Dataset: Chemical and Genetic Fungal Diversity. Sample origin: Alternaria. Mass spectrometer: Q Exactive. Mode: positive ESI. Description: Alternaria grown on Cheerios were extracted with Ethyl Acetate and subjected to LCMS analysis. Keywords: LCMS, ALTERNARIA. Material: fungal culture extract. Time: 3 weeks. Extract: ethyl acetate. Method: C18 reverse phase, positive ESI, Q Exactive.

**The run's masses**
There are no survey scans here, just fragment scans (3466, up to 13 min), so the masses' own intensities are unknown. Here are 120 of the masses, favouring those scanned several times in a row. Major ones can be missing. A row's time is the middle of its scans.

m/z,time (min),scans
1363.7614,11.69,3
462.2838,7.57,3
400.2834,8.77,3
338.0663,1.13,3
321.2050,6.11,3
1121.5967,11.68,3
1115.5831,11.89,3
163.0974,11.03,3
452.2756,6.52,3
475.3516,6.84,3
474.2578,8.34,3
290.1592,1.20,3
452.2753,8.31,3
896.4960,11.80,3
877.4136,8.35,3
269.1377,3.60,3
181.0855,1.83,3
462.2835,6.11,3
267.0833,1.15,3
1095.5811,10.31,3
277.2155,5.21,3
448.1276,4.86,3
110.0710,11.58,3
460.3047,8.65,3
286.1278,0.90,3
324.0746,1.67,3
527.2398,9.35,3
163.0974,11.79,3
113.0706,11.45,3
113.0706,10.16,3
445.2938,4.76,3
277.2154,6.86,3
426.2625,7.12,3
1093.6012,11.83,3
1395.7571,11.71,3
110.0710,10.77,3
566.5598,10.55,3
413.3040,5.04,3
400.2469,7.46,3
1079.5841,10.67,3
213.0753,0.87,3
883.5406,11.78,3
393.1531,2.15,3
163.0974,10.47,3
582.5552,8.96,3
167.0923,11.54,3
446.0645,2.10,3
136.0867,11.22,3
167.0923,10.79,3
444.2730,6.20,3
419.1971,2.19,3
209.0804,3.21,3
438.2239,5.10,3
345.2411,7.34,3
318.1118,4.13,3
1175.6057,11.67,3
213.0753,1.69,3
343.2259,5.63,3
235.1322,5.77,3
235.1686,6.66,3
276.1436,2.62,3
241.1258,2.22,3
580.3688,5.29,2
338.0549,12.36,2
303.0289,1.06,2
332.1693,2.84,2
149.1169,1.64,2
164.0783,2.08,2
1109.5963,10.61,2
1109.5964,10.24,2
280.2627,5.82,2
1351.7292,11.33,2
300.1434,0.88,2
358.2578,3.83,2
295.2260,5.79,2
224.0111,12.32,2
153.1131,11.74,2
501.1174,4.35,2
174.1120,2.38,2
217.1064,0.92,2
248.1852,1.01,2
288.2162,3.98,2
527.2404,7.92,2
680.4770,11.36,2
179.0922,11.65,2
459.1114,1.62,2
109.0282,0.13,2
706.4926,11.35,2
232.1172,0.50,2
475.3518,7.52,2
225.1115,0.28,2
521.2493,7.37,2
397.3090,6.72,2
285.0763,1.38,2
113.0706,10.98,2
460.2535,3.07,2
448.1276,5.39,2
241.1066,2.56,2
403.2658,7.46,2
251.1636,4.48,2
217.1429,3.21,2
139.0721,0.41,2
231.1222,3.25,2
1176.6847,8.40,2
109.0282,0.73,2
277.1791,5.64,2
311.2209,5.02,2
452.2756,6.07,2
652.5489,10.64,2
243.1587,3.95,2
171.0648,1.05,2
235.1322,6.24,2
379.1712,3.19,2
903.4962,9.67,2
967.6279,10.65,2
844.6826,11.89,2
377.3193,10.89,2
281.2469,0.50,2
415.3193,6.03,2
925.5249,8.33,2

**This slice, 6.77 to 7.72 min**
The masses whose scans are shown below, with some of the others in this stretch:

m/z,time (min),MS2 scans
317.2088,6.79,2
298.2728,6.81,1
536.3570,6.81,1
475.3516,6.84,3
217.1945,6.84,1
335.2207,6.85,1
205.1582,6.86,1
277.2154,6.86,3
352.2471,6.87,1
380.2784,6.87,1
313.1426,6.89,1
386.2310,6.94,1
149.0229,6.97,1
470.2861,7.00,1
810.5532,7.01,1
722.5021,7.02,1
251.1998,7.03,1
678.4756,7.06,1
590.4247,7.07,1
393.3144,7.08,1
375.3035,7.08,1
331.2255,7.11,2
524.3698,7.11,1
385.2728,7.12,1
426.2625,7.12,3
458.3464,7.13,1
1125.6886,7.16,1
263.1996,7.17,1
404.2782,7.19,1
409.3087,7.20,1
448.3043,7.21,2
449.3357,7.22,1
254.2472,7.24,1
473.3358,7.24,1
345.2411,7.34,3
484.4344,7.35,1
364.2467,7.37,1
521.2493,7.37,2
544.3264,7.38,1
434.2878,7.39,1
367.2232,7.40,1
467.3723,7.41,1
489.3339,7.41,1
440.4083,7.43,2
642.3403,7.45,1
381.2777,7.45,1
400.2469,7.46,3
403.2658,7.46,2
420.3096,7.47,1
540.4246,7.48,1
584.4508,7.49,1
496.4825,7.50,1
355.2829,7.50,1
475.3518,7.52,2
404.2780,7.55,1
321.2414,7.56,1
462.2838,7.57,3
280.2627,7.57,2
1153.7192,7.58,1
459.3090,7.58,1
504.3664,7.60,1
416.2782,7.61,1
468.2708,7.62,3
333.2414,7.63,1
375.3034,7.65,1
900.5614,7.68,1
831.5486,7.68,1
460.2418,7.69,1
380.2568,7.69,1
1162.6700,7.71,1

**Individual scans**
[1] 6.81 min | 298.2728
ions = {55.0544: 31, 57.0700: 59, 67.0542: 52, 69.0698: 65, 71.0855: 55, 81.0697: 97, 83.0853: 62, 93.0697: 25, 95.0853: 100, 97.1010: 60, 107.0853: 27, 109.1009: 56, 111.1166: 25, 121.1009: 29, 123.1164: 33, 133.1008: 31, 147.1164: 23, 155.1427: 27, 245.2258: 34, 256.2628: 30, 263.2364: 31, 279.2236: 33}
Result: The ion is C18H36NO2+.
Annotated peaks: 55.0544 C4H7+ | 57.0700 C4H9+ | 67.0542 C5H7+ | 69.0698 C5H9+ | 71.0855 C5H11+ | 81.0697 C6H9+ | 83.0853 C6H11+ | 93.0697 C7H9+ | 95.0853 C7H11+ | 97.1010 C7H13+ | 107.0853 C8H11+ | 109.1009 C8H13+ | 111.1166 C8H15+ | 121.1009 C9H13+ | 123.1164 C9H15+ | 133.1008 C10H13+ | 147.1164 C11H15+ | 155.1427 C10H19O+ | 245.2258 C18H29+ (2 H2O + NH3 lost) | 256.2628 C16H34NO+ (C2H2O lost) | 263.2364 C18H31O+ (H2O + NH3 lost)

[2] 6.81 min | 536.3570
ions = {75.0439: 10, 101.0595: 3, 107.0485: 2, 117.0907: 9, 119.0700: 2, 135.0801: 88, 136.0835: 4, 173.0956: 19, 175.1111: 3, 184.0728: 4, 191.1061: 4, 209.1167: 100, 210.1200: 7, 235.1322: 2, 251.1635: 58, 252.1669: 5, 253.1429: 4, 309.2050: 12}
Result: C30H50NO7+; most likely C30H46O7 as [M+NH4]+. No structure assigned. Likely class: Benzene and substituted derivatives.
Annotated peaks: 75.0439 C3H7O2+ | 117.0907 C6H13O2+ | 135.0801 C9H11O+ | 173.0956 C12H13O+ | 191.1061 C12H15O2+ | 209.1167 C12H17O3+ | 251.1635 C15H23O3+ | 309.2050 C18H29O4+

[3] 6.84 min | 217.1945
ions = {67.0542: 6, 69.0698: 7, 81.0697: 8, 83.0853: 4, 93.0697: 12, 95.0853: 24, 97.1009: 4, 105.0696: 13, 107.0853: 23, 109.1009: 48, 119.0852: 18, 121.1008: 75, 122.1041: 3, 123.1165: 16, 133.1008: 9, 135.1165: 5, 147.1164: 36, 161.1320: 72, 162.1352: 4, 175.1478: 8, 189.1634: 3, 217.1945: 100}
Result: The ion is C16H25+.
Annotated peaks: 67.0542 C5H7+ | 69.0698 C5H9+ | 81.0697 C6H9+ | 83.0853 C6H11+ | 93.0697 C7H9+ | 95.0853 C7H11+ | 97.1009 C7H13+ | 105.0696 C8H9+ | 107.0853 C8H11+ | 109.1009 C8H13+ | 119.0852 C9H11+ (C7H14 lost) | 121.1008 C9H13+ (C7H12 lost) | 123.1165 C9H15+ (C7H10 lost) | 133.1008 C10H13+ (C6H12 lost) | 135.1165 C10H15+ (C6H10 lost) | 147.1164 C11H15+ (C5H10 lost) | 161.1320 C12H17+ (C4H8 lost) | 175.1478 C13H19+ (C3H6 lost) | 189.1634 C14H21+ (C2H4 lost) | 217.1945 C16H25+ (precursor)

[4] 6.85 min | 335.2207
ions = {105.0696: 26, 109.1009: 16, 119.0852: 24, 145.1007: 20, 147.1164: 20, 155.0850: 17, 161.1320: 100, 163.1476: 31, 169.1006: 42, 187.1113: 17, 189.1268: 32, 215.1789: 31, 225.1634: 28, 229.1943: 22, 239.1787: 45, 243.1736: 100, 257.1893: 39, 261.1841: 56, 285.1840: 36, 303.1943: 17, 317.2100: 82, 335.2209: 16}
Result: The ion is C20H31O4+.
Annotated peaks: 105.0696 C8H9+ | 109.1009 C8H13+ | 119.0852 C9H11+ | 145.1007 C11H13+ | 147.1164 C11H15+ | 155.0850 C12H11+ | 161.1320 C12H17+ | 163.1476 C12H19+ | 169.1006 C13H13+ | 187.1113 C13H15O+ | 189.1268 C13H17O+ | 215.1789 C16H23+ | 225.1634 C17H21+ | 229.1943 C17H25+ | 239.1787 C18H23+ | 243.1736 C17H23O+ (C3H8O3 lost) | 257.1893 C18H25O+ (C2H6O3 lost) | 261.1841 C17H25O2+ (C3H6O2 lost) | 285.1840 C19H25O2+ | 303.1943 C19H27O3+ (CH4O lost) | 317.2100 C20H29O3+ (H2O lost) | 335.2209 C20H31O4+ (precursor)

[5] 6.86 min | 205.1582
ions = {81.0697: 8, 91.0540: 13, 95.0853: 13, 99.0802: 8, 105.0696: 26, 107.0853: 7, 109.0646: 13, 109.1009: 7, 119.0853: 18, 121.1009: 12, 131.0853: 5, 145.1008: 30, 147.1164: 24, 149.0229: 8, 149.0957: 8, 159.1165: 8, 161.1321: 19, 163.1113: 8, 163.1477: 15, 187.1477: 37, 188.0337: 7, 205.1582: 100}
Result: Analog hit: 5-hydroxyculmorin | CC1(C)C(O)CCC2(C)C3C(O)CC2(C)C(O)C31 | [M+H-2H2O]+ | delta -14.0157 | -CH2. Ion formula C14H21O+. The scaffold is a hypothesis.
Annotated peaks: 81.0697 C6H9+ | 91.0540 C7H7+ | 95.0853 C7H11+ | 99.0802 C6H11O+ | 105.0696 C8H9+ | 107.0853 C8H11+ (C6H10O lost) | 109.0646 C7H9O+ (C7H12 lost) | 109.1009 C8H13+ (C6H8O lost) | 119.0853 C9H11+ (C5H10O lost) | 121.1009 C9H13+ (C5H8O lost) | 131.0853 C10H11+ (C4H10O lost) | 145.1008 C11H13+ (C3H8O lost) | 147.1164 C11H15+ (C3H6O lost) | 149.0957 C10H13O+ (C4H8 lost) | 159.1165 C12H15+ (C2H6O lost) | 161.1321 C12H17+ (C2H4O lost) | 163.1113 C11H15O+ (C3H6 lost) | 163.1477 C12H19+ (C2H2O lost) | 187.1477 C14H19+ (H2O lost) | 205.1582 C14H21O+ (precursor)

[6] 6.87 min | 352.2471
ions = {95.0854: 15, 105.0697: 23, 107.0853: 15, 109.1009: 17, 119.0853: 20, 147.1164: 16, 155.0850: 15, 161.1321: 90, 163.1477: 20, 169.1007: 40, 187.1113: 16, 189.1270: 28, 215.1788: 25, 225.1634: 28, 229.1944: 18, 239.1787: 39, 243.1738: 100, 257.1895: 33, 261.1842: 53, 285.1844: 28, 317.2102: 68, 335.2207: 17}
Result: C20H34NO4+; most likely C20H30O4 as [M+NH4]+. No structure assigned.
Annotated peaks: 95.0854 C7H11+ | 105.0697 C8H9+ | 107.0853 C8H11+ | 109.1009 C8H13+ | 119.0853 C9H11+ | 147.1164 C11H15+ | 155.0850 C12H11+ | 161.1321 C12H17+ | 163.1477 C12H19+ | 169.1007 C13H13+ | 187.1113 C13H15O+ | 189.1270 C13H17O+ | 215.1788 C16H23+ | 225.1634 C17H21+ | 229.1944 C17H25+ | 239.1787 C18H23+ | 243.1738 C17H23O+ | 257.1895 C18H25O+ | 261.1842 C17H25O2+ (C3H9NO2 lost) | 285.1844 C19H25O2+ | 317.2102 C20H29O3+ (H2O + NH3 lost) | 335.2207 C20H31O4+ (NH3 lost)

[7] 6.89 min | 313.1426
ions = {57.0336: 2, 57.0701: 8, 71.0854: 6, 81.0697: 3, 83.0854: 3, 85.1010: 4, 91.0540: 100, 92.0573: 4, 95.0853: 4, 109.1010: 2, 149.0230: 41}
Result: The ion is C19H21O4+.
Annotated peaks: 57.0701 C4H9+ | 71.0854 C5H11+ | 91.0540 C7H7+ | 149.0230 C8H5O3+

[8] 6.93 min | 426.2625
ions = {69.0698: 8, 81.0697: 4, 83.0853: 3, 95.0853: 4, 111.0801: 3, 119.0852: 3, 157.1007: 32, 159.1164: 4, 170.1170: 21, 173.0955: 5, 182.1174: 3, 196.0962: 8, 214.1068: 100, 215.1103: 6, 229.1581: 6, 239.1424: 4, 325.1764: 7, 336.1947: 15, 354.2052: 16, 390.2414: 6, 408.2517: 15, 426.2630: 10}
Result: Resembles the [M+H]+ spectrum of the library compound (CCC(C)c1c(O)c(C(=O)C2C3C(C)CC(C)CC3C=CC2C2(C)OC2C)c(O)n1C, m/z 430.2952); the precursor differs by -H4. Ion C26H36NO4+, neutral C26H35NO4. Suggests four fewer hydrogens (two more double bonds or rings). The scaffold is a hypothesis.
Annotated peaks: 69.0698 C5H9+ | 81.0697 C6H9+ | 95.0853 C7H11+ | 119.0852 C9H11+ | 157.1007 C12H13+ | 159.1164 C12H15+ | 170.1170 C9H16NO2+ | 182.1174 C10H16NO2+ | 196.0962 C10H14NO3+ | 214.1068 C10H16NO4+ | 239.1424 C17H19O+ | 336.1947 C22H26NO2+ (C4H10O2 lost) | 354.2052 C22H28NO3+ (C4H8O lost) | 390.2414 C26H32NO2+ (2 H2O lost) | 408.2517 C26H34NO3+ (H2O lost) | 426.2630 C26H36NO4+ (precursor)

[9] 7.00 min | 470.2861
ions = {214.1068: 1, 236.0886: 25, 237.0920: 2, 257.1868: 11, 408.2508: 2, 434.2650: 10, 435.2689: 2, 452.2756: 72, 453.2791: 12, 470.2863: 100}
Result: C26H41NNaO5+; most likely C26H41NO5 as [M+Na]+. No structure assigned.
Annotated peaks: 236.0886 C10H15NNaO4+ | 257.1868 C16H26NaO+ | 452.2756 C26H39NNaO4+ (H2O lost) | 470.2863 C26H41NNaO5+ (precursor)

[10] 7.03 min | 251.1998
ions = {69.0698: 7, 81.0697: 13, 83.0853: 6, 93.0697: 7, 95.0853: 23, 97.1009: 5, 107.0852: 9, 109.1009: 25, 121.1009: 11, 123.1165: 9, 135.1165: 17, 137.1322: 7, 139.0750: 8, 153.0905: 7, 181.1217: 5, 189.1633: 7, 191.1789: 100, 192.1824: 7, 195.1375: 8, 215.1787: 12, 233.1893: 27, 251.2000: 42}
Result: Level 2: Sclareolide | C16H26O2 | [M+H]+ | CC1(C)CCCC2(C)C1CCC1(C)OC(=O)CC12.
Annotated peaks: 69.0698 C5H9+ | 81.0697 C6H9+ | 83.0853 C6H11+ | 93.0697 C7H9+ | 95.0853 C7H11+ | 97.1009 C7H13+ | 107.0852 C8H11+ | 109.1009 C8H13+ | 121.1009 C9H13+ | 123.1165 C9H15+ | 135.1165 C10H15+ | 137.1322 C10H17+ | 139.0750 C8H11O2+ | 153.0905 C9H13O2+ (C7H14 lost) | 181.1217 C11H17O2+ (C5H10 lost) | 189.1633 C14H21+ (C2H6O2 lost) | 191.1789 C14H23+ (C2H4O2 lost) | 195.1375 C12H19O2+ (C4H8 lost) | 215.1787 C16H23+ (2 H2O lost) | 233.1893 C16H25O+ (H2O lost) | 251.2000 C16H27O2+ (precursor)

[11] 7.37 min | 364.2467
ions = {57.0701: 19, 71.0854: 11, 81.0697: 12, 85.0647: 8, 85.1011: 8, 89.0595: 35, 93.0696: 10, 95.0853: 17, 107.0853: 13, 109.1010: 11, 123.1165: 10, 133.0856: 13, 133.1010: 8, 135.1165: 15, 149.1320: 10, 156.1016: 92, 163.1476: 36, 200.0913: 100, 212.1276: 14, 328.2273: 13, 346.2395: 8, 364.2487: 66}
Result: C21H34NO4+; most likely C21H33NO4 as [M+H]+. No structure assigned.
Annotated peaks: 57.0701 C4H9+ | 71.0854 C5H11+ | 81.0697 C6H9+ | 85.0647 C5H9O+ | 85.1011 C6H13+ | 93.0696 C7H9+ | 95.0853 C7H11+ | 107.0853 C8H11+ | 109.1010 C8H13+ | 123.1165 C9H15+ | 133.1010 C10H13+ | 135.1165 C10H15+ | 149.1320 C11H17+ | 156.1016 C8H14NO2+ | 163.1476 C12H19+ | 200.0913 C9H14NO4+ | 212.1276 C11H18NO3+ | 328.2273 C21H30NO2+ (2 H2O lost) | 364.2487 C21H34NO4+ (precursor)

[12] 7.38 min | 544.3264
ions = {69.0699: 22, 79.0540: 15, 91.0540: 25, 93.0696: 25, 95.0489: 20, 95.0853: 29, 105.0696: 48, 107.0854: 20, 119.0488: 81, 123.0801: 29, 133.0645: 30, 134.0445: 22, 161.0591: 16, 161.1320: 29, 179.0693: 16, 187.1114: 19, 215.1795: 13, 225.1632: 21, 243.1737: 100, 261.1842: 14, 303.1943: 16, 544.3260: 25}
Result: Tentative formulas, best first: C31H46NO7+ 0.51. Under C31H46NO7+: assigned ions: 303.1943 C19H27O3+, 261.1842 C17H25O2+, 243.1737 C17H23O+, 225.1632 C17H21+, 215.1795 C16H23+, 187.1114 C13H15O+, 179.0693 C10H11O3+, 161.1320 C12H17+, 161.0591 C10H9O2+, 134.0445 C4H8NO4+, 133.0645 C9H9O+, 123.0801 C8H11O+, 119.0488 C8H7O+, 107.0854 C8H11+, 105.0696 C8H9+, 95.0853 C7H11+, 95.0489 C6H7O+, 93.0696 C7H9+, 91.0540 C7H7+, 79.0540 C6H7+, 69.0699 C5H9+.

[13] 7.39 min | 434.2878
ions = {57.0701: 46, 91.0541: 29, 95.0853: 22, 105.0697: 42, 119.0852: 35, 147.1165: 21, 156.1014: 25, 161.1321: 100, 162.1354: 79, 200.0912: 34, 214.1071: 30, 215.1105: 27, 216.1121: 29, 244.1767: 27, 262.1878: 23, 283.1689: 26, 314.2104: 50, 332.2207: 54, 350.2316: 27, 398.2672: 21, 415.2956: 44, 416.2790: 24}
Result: C25H40NO5+; most likely C25H39NO5 as [M+H]+. No structure assigned.
Annotated peaks: 57.0701 C4H9+ | 91.0541 C7H7+ | 95.0853 C7H11+ | 105.0697 C8H9+ | 119.0852 C9H11+ | 147.1165 C11H15+ | 156.1014 C8H14NO2+ | 161.1321 C12H17+ | 200.0912 C9H14NO4+ | 214.1071 C10H16NO4+ | 314.2104 C20H28NO2+ | 332.2207 C20H30NO3+ | 350.2316 C20H32NO4+ (C5H8O lost) | 398.2672 C25H36NO3+ (2 H2O lost) | 416.2790 C25H38NO4+ (H2O lost)

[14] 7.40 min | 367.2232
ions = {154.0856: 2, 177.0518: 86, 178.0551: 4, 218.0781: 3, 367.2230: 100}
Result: Tentative composition C22H32NaO3+. Likely class: Prenol lipids.
Annotated peaks: 177.0518 C8H10NaO3+ | 367.2230 C22H32NaO3+ (precursor)
Possible structures for C22H32O3 [M+Na]+ (probability): Tricycloalternarene 4a, COC1CCC(=O)C2=C1OC1(C)CC=C(C(C)CCC=C(C)C)C1C2: 19% | Tricycloalternarene 4b, COC1CCC2=C(CC3C(C(C)CCC=C(C)C)=CCC3(C)O2)C1=O: 16% | not listed: 65%

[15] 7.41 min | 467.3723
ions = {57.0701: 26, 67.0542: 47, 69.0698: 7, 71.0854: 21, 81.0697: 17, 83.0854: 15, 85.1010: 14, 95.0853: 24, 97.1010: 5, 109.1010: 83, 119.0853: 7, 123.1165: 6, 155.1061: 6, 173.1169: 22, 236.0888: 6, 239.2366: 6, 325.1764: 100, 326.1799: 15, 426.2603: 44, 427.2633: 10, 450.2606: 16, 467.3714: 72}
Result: Tentative composition C28H51O5+. A better scan would help confirm this.
Annotated peaks: 57.0701 C4H9+ | 67.0542 C5H7+ | 69.0698 C5H9+ | 71.0854 C5H11+ | 81.0697 C6H9+ | 83.0854 C6H11+ | 85.1010 C6H13+ | 95.0853 C7H11+ | 97.1010 C7H13+ | 109.1010 C8H13+ | 119.0853 C9H11+ | 123.1165 C9H15+ | 155.1061 C9H15O2+ | 173.1169 C9H17O3+ | 239.2366 C16H31O+ | 467.3714 C28H51O5+ (precursor)

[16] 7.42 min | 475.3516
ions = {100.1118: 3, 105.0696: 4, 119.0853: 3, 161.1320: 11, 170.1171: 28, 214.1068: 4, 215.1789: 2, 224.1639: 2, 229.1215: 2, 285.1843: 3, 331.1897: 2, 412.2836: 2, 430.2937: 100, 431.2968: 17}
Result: Tentative composition C28H47N2O4+.
Annotated peaks: 161.1320 C12H17+ | 170.1171 C9H16NO2+ | 214.1068 C10H16NO4+ | 430.2937 C26H40NO4+ (C2H7N lost)

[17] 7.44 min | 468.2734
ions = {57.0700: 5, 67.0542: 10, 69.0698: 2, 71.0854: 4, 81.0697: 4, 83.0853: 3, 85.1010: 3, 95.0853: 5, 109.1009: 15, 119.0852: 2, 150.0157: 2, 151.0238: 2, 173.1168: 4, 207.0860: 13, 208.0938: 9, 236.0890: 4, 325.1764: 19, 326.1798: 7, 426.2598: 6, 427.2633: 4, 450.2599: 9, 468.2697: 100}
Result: Low-mass fragments fit 173.1168 C9H17O3+, 119.0852 C9H11+, 109.1009 C8H13+, 95.0853 C7H11+, 85.1010 C6H13+, 83.0853 C6H11+, 81.0697 C6H9+, 71.0854 C5H11+, 69.0698 C5H9+, 67.0542 C5H7+, 57.0700 C4H9+.

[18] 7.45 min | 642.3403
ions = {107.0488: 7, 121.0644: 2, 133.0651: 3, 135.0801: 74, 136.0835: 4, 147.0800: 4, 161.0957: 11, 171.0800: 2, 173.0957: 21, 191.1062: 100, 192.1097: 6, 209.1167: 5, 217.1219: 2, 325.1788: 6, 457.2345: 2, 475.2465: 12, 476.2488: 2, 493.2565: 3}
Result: [M+NH4]+ of C39H44O7; best candidate, uncertain: CC(C)(c1ccc(OCC(O)COc2ccc(C(C)(C)c3ccc(OCC4CO4)cc3)cc2)cc1)c1ccc(OCC2CO2)cc1.
Annotated peaks: 107.0488 C7H7O+ | 135.0801 C9H11O+ | 161.0957 C11H13O+ | 173.0957 C12H13O+ | 191.1062 C12H15O2+ | 209.1167 C12H17O3+ | 325.1788 C21H25O3+ | 475.2465 C30H35O5+
Possible structures for C39H44O7 [M+NH4]+ (probability): CC(C)(c1ccc(OCC(O)COc2ccc(C(C)(C)c3ccc(OCC4CO4)cc3)cc2)cc1)c1ccc(OCC2CO2)cc1: 70% | not listed: 30%

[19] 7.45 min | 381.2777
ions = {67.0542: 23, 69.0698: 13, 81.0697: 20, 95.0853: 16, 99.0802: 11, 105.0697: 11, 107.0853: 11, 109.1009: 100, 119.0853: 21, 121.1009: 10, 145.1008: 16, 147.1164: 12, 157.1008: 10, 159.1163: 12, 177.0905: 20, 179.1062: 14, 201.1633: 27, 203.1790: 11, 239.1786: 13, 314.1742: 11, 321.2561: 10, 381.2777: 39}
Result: C26H37O2+; most likely C26H40O4 as [M+H-2H2O]+. No structure assigned.
Annotated peaks: 67.0542 C5H7+ | 69.0698 C5H9+ | 81.0697 C6H9+ | 95.0853 C7H11+ | 99.0802 C6H11O+ | 105.0697 C8H9+ | 107.0853 C8H11+ | 109.1009 C8H13+ | 119.0853 C9H11+ | 121.1009 C9H13+ | 145.1008 C11H13+ | 147.1164 C11H15+ | 157.1008 C12H13+ | 159.1163 C12H15+ | 177.0905 C11H13O2+ | 179.1062 C11H15O2+ | 201.1633 C15H21+ | 203.1790 C15H23+ | 239.1786 C18H23+ | 321.2561 C24H33+ (C2H4O2 lost) | 381.2777 C26H37O2+ (precursor)
Possible structures for C26H40O4 [M+H-2H2O]+ (probability): COC1CC2C(C)(CCC23OC(C=C(C)C)CC3C)CC2C3C1=COC3CC2(C)O: 11% | not listed: 89%

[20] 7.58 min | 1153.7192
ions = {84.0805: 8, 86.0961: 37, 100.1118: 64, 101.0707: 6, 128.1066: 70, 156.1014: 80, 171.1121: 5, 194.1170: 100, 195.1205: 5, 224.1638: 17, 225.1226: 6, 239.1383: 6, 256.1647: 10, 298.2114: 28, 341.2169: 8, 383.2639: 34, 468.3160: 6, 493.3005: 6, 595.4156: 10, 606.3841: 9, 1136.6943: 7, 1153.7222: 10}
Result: C59H97N10O13+; most likely C59H96N10O13 as [M+H]+. No structure assigned.
Annotated peaks: 84.0805 C5H10N+ | 86.0961 C5H12N+ | 100.1118 C6H14N+ | 101.0707 C4H9N2O+ | 128.1066 C7H14NO+ | 156.1014 C8H14NO2+ | 171.1121 C8H15N2O2+ | 194.1170 C11H16NO2+ | 224.1638 C13H22NO2+ | 225.1226 C11H17N2O3+ | 239.1383 C12H19N2O3+ | 256.1647 C12H22N3O3+ | 298.2114 C15H28N3O3+ | 1136.6943 C59H94N9O13+ (NH3 lost) | 1153.7222 C59H97N10O13+ (precursor)

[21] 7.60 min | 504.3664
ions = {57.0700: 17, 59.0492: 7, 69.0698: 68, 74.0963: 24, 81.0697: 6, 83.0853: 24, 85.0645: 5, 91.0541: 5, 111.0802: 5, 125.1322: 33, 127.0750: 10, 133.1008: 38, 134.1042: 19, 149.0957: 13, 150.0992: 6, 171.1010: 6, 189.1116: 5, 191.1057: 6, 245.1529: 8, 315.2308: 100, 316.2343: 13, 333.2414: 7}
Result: The ion is C30H50NO5+.
Annotated peaks: 57.0700 C4H9+ | 59.0492 C3H7O+ | 69.0698 C5H9+ | 81.0697 C6H9+ | 83.0853 C6H11+ | 85.0645 C5H9O+ | 91.0541 C7H7+ | 111.0802 C7H11O+ | 125.1322 C9H17+ | 127.0750 C7H11O2+ | 133.1008 C10H13+ | 149.0957 C10H13O+ | 171.1010 C9H15O3+ | 189.1116 C9H17O4+ | 191.1057 C12H15O2+ | 245.1529 C16H21O2+ | 315.2308 C21H31O2+ | 333.2414 C21H33O3+

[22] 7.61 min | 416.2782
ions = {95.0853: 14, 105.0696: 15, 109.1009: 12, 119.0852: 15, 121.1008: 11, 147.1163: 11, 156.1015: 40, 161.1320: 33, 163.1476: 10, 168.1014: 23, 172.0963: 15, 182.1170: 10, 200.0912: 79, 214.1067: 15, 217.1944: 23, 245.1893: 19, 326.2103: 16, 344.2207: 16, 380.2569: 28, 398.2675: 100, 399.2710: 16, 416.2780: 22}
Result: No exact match. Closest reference: a known compound, CCC(C)c1c(O)c(C(=O)C2C3C(C)CC(C)CC3C=CC2C2(C)OC2C)c(O)n1C ([M+H]+ 430.2952), shifted by -14.0157 (-CH2). That gives C25H37NO4 ([M+H]+). Most simply one CH2 fewer (demethylated form or lower homolog), position undetermined. The scaffold is a hypothesis.
Annotated peaks: 95.0853 C7H11+ | 105.0696 C8H9+ | 109.1009 C8H13+ | 119.0852 C9H11+ | 121.1008 C9H13+ | 147.1163 C11H15+ | 156.1015 C8H14NO2+ | 161.1320 C12H17+ | 163.1476 C12H19+ | 168.1014 C9H14NO2+ | 182.1170 C10H16NO2+ | 200.0912 C9H14NO4+ | 214.1067 C10H16NO4+ | 217.1944 C16H25+ | 326.2103 C21H28NO2+ (C4H10O2 lost) | 344.2207 C21H30NO3+ (C4H8O lost) | 380.2569 C25H34NO2+ (2 H2O lost) | 398.2675 C25H36NO3+ (H2O lost) | 416.2780 C25H38NO4+ (precursor)

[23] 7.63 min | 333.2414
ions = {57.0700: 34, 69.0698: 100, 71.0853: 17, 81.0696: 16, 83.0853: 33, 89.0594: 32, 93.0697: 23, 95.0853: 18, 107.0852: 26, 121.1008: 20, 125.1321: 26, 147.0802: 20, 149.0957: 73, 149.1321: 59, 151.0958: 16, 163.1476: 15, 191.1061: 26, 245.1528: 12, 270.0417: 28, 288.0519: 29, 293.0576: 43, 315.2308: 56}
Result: The ion is C21H33O3+. Likely class: Prenol lipids.
Annotated peaks: 57.0700 C4H9+ | 69.0698 C5H9+ | 71.0853 C5H11+ | 81.0696 C6H9+ | 83.0853 C6H11+ | 93.0697 C7H9+ | 95.0853 C7H11+ | 107.0852 C8H11+ | 121.1008 C9H13+ | 125.1321 C9H17+ | 147.0802 C10H11O+ | 149.0957 C10H13O+ | 149.1321 C11H17+ | 163.1476 C12H19+ | 191.1061 C12H15O2+ | 245.1528 C16H21O2+ (C5H12O lost) | 315.2308 C21H31O2+ (H2O lost)

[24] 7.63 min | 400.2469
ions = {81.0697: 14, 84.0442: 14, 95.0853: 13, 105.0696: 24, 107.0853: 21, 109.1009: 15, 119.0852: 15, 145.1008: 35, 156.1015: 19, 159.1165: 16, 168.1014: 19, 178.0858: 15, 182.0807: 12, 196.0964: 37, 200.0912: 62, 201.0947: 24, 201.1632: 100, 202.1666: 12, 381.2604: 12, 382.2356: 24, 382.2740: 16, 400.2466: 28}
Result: C24H34NO4+; most likely C24H33NO4 as [M+H]+. No structure assigned.
Annotated peaks: 81.0697 C6H9+ | 84.0442 C4H6NO+ | 95.0853 C7H11+ | 105.0696 C8H9+ | 107.0853 C8H11+ | 109.1009 C8H13+ | 119.0852 C9H11+ | 145.1008 C11H13+ | 156.1015 C8H14NO2+ | 159.1165 C12H15+ | 168.1014 C9H14NO2+ | 178.0858 C10H12NO2+ | 182.0807 C9H12NO3+ | 196.0964 C10H14NO3+ | 200.0912 C9H14NO4+ | 201.1632 C15H21+ | 382.2356 C24H32NO3+ (H2O lost) | 400.2466 C24H34NO4+ (precursor)
Possible structures for C24H33NO4 [M+H]+ (probability): CC=CC=CC1C=CC2CC(C)CCC2C1(C)C(=O)C1C(=O)NC(C(C)O)C1=O: 17% | CC=CC=CC1C=CC2CC(C)CCC2C1(C)C(=O)C1=C(O)C(CO)N(C)C1=O (in silico): 7% | not listed: 76%

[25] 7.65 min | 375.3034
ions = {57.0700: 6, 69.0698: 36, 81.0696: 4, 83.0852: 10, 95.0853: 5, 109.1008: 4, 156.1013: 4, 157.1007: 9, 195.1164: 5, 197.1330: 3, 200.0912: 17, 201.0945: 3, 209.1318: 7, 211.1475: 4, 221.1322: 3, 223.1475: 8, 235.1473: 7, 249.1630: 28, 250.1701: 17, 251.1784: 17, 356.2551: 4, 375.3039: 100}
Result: The ion is C28H39+.
Annotated peaks: 57.0700 C4H9+ | 69.0698 C5H9+ | 81.0696 C6H9+ | 83.0852 C6H11+ | 95.0853 C7H11+ | 109.1008 C8H13+ | 157.1007 C12H13+ | 195.1164 C15H15+ | 209.1318 C16H17+ | 211.1475 C16H19+ | 221.1322 C17H17+ | 223.1475 C17H19+ | 235.1473 C18H19+ | 249.1630 C19H21+ | 250.1701 C19H22+• | 251.1784 C19H23+ | 375.3039 C28H39+ (precursor)

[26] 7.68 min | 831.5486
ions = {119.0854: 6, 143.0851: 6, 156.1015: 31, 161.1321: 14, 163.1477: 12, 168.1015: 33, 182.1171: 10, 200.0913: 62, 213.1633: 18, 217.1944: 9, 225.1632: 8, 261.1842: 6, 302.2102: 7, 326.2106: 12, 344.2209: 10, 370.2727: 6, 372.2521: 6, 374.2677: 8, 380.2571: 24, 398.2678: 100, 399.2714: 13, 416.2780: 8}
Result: The ion is C50H75N2O8+. This ion alone may not settle the call.
Annotated peaks: 119.0854 C9H11+ | 143.0851 C11H11+ | 156.1015 C8H14NO2+ | 161.1321 C12H17+ | 163.1477 C12H19+ | 168.1015 C9H14NO2+ | 182.1171 C10H16NO2+ | 200.0913 C9H14NO4+ | 213.1633 C16H21+ | 217.1944 C16H25+ | 225.1632 C17H21+ | 261.1842 C17H25O2+ | 302.2102 C19H28NO2+ | 326.2106 C21H28NO2+ | 344.2209 C21H30NO3+ | 370.2727 C24H36NO2+ | 372.2521 C23H34NO3+ | 374.2677 C23H36NO3+ | 380.2571 C25H34NO2+ | 398.2678 C25H36NO3+ | 416.2780 C25H38NO4+

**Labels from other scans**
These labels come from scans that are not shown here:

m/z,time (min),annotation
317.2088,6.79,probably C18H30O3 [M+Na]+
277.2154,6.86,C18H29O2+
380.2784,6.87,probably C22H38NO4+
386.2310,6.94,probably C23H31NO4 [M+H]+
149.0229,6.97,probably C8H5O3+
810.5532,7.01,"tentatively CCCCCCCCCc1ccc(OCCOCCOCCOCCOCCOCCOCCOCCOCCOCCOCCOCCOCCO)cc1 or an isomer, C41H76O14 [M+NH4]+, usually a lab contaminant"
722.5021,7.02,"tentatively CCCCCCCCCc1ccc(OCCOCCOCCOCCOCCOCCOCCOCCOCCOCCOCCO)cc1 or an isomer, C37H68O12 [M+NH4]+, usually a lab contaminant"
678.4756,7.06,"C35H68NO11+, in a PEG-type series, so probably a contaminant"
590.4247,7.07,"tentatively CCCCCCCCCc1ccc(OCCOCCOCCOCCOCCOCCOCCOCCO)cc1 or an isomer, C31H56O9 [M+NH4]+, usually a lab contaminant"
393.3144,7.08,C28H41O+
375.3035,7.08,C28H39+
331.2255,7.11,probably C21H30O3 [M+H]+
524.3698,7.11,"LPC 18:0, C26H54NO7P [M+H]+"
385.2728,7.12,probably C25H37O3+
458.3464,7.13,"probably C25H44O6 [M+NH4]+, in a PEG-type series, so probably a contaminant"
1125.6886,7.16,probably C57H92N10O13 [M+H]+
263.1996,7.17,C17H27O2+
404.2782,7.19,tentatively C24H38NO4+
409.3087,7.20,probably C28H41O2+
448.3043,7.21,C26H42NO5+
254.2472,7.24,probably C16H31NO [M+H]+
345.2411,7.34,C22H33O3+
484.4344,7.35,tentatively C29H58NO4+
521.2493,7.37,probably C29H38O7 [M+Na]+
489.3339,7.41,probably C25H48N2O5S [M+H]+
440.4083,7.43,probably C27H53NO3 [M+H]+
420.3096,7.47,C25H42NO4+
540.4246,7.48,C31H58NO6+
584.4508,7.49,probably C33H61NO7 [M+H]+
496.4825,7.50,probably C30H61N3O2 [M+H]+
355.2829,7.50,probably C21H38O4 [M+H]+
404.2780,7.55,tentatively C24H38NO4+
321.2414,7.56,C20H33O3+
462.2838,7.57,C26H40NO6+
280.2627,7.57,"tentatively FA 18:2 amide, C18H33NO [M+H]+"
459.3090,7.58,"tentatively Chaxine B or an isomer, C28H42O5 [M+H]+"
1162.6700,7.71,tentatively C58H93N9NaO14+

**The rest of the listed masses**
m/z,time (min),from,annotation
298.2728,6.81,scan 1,C18H36NO2+
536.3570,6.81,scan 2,probably C30H46O7 [M+NH4]+
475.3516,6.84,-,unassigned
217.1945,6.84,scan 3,C16H25+
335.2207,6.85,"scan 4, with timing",probably [M+H]+ of the molecule that gives 352.2471 (C20H30O4)
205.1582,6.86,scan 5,C14H21O+
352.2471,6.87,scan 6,probably C20H30O4 [M+NH4]+
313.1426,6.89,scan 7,C19H21O4+
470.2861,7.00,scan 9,probably C26H41NO5 [M+Na]+
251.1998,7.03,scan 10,"putatively Sclareolide, C16H26O2 [M+H]+"
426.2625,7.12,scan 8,probably C26H35NO4 [M+H]+
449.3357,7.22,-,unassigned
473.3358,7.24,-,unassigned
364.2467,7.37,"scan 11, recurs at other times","probably C21H33NO4 [M+H]+ (perhaps background, or a peak's tail)"
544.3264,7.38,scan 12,unassigned
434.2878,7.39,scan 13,probably C25H39NO5 [M+H]+
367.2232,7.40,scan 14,tentatively C22H32NaO3+
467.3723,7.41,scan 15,tentatively C28H51O5+
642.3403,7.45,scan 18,"tentatively CC(C)(c1ccc(OCC(O)COc2ccc(C(C)(C)c3ccc(OCC4CO4)cc3)cc2)cc1)c1ccc(OCC2CO2)cc1, C39H44O7 [M+NH4]+, usually a lab contaminant"
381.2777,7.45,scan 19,probably C26H40O4 [M+H-2H2O]+
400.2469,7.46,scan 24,probably C24H33NO4 [M+H]+
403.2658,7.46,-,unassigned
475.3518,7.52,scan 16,tentatively C28H47N2O4+
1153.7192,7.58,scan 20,probably C59H96N10O13 [M+H]+
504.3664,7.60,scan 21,C30H50NO5+
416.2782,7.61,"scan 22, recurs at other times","probably C25H37NO4 [M+H]+ (perhaps background, or a peak's tail)"
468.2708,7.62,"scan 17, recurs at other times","unassigned (perhaps background, or a peak's tail)"
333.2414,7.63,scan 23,C21H33O3+
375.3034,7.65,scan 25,C28H39+
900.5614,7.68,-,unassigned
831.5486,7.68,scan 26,probably C50H75N2O8+
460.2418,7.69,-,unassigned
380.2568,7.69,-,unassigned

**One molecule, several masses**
- At 6.87 min, 2 masses probably come from one molecule, C20H30O4: 352.2471 [M+NH4]+ and 335.2207 [M+H]+.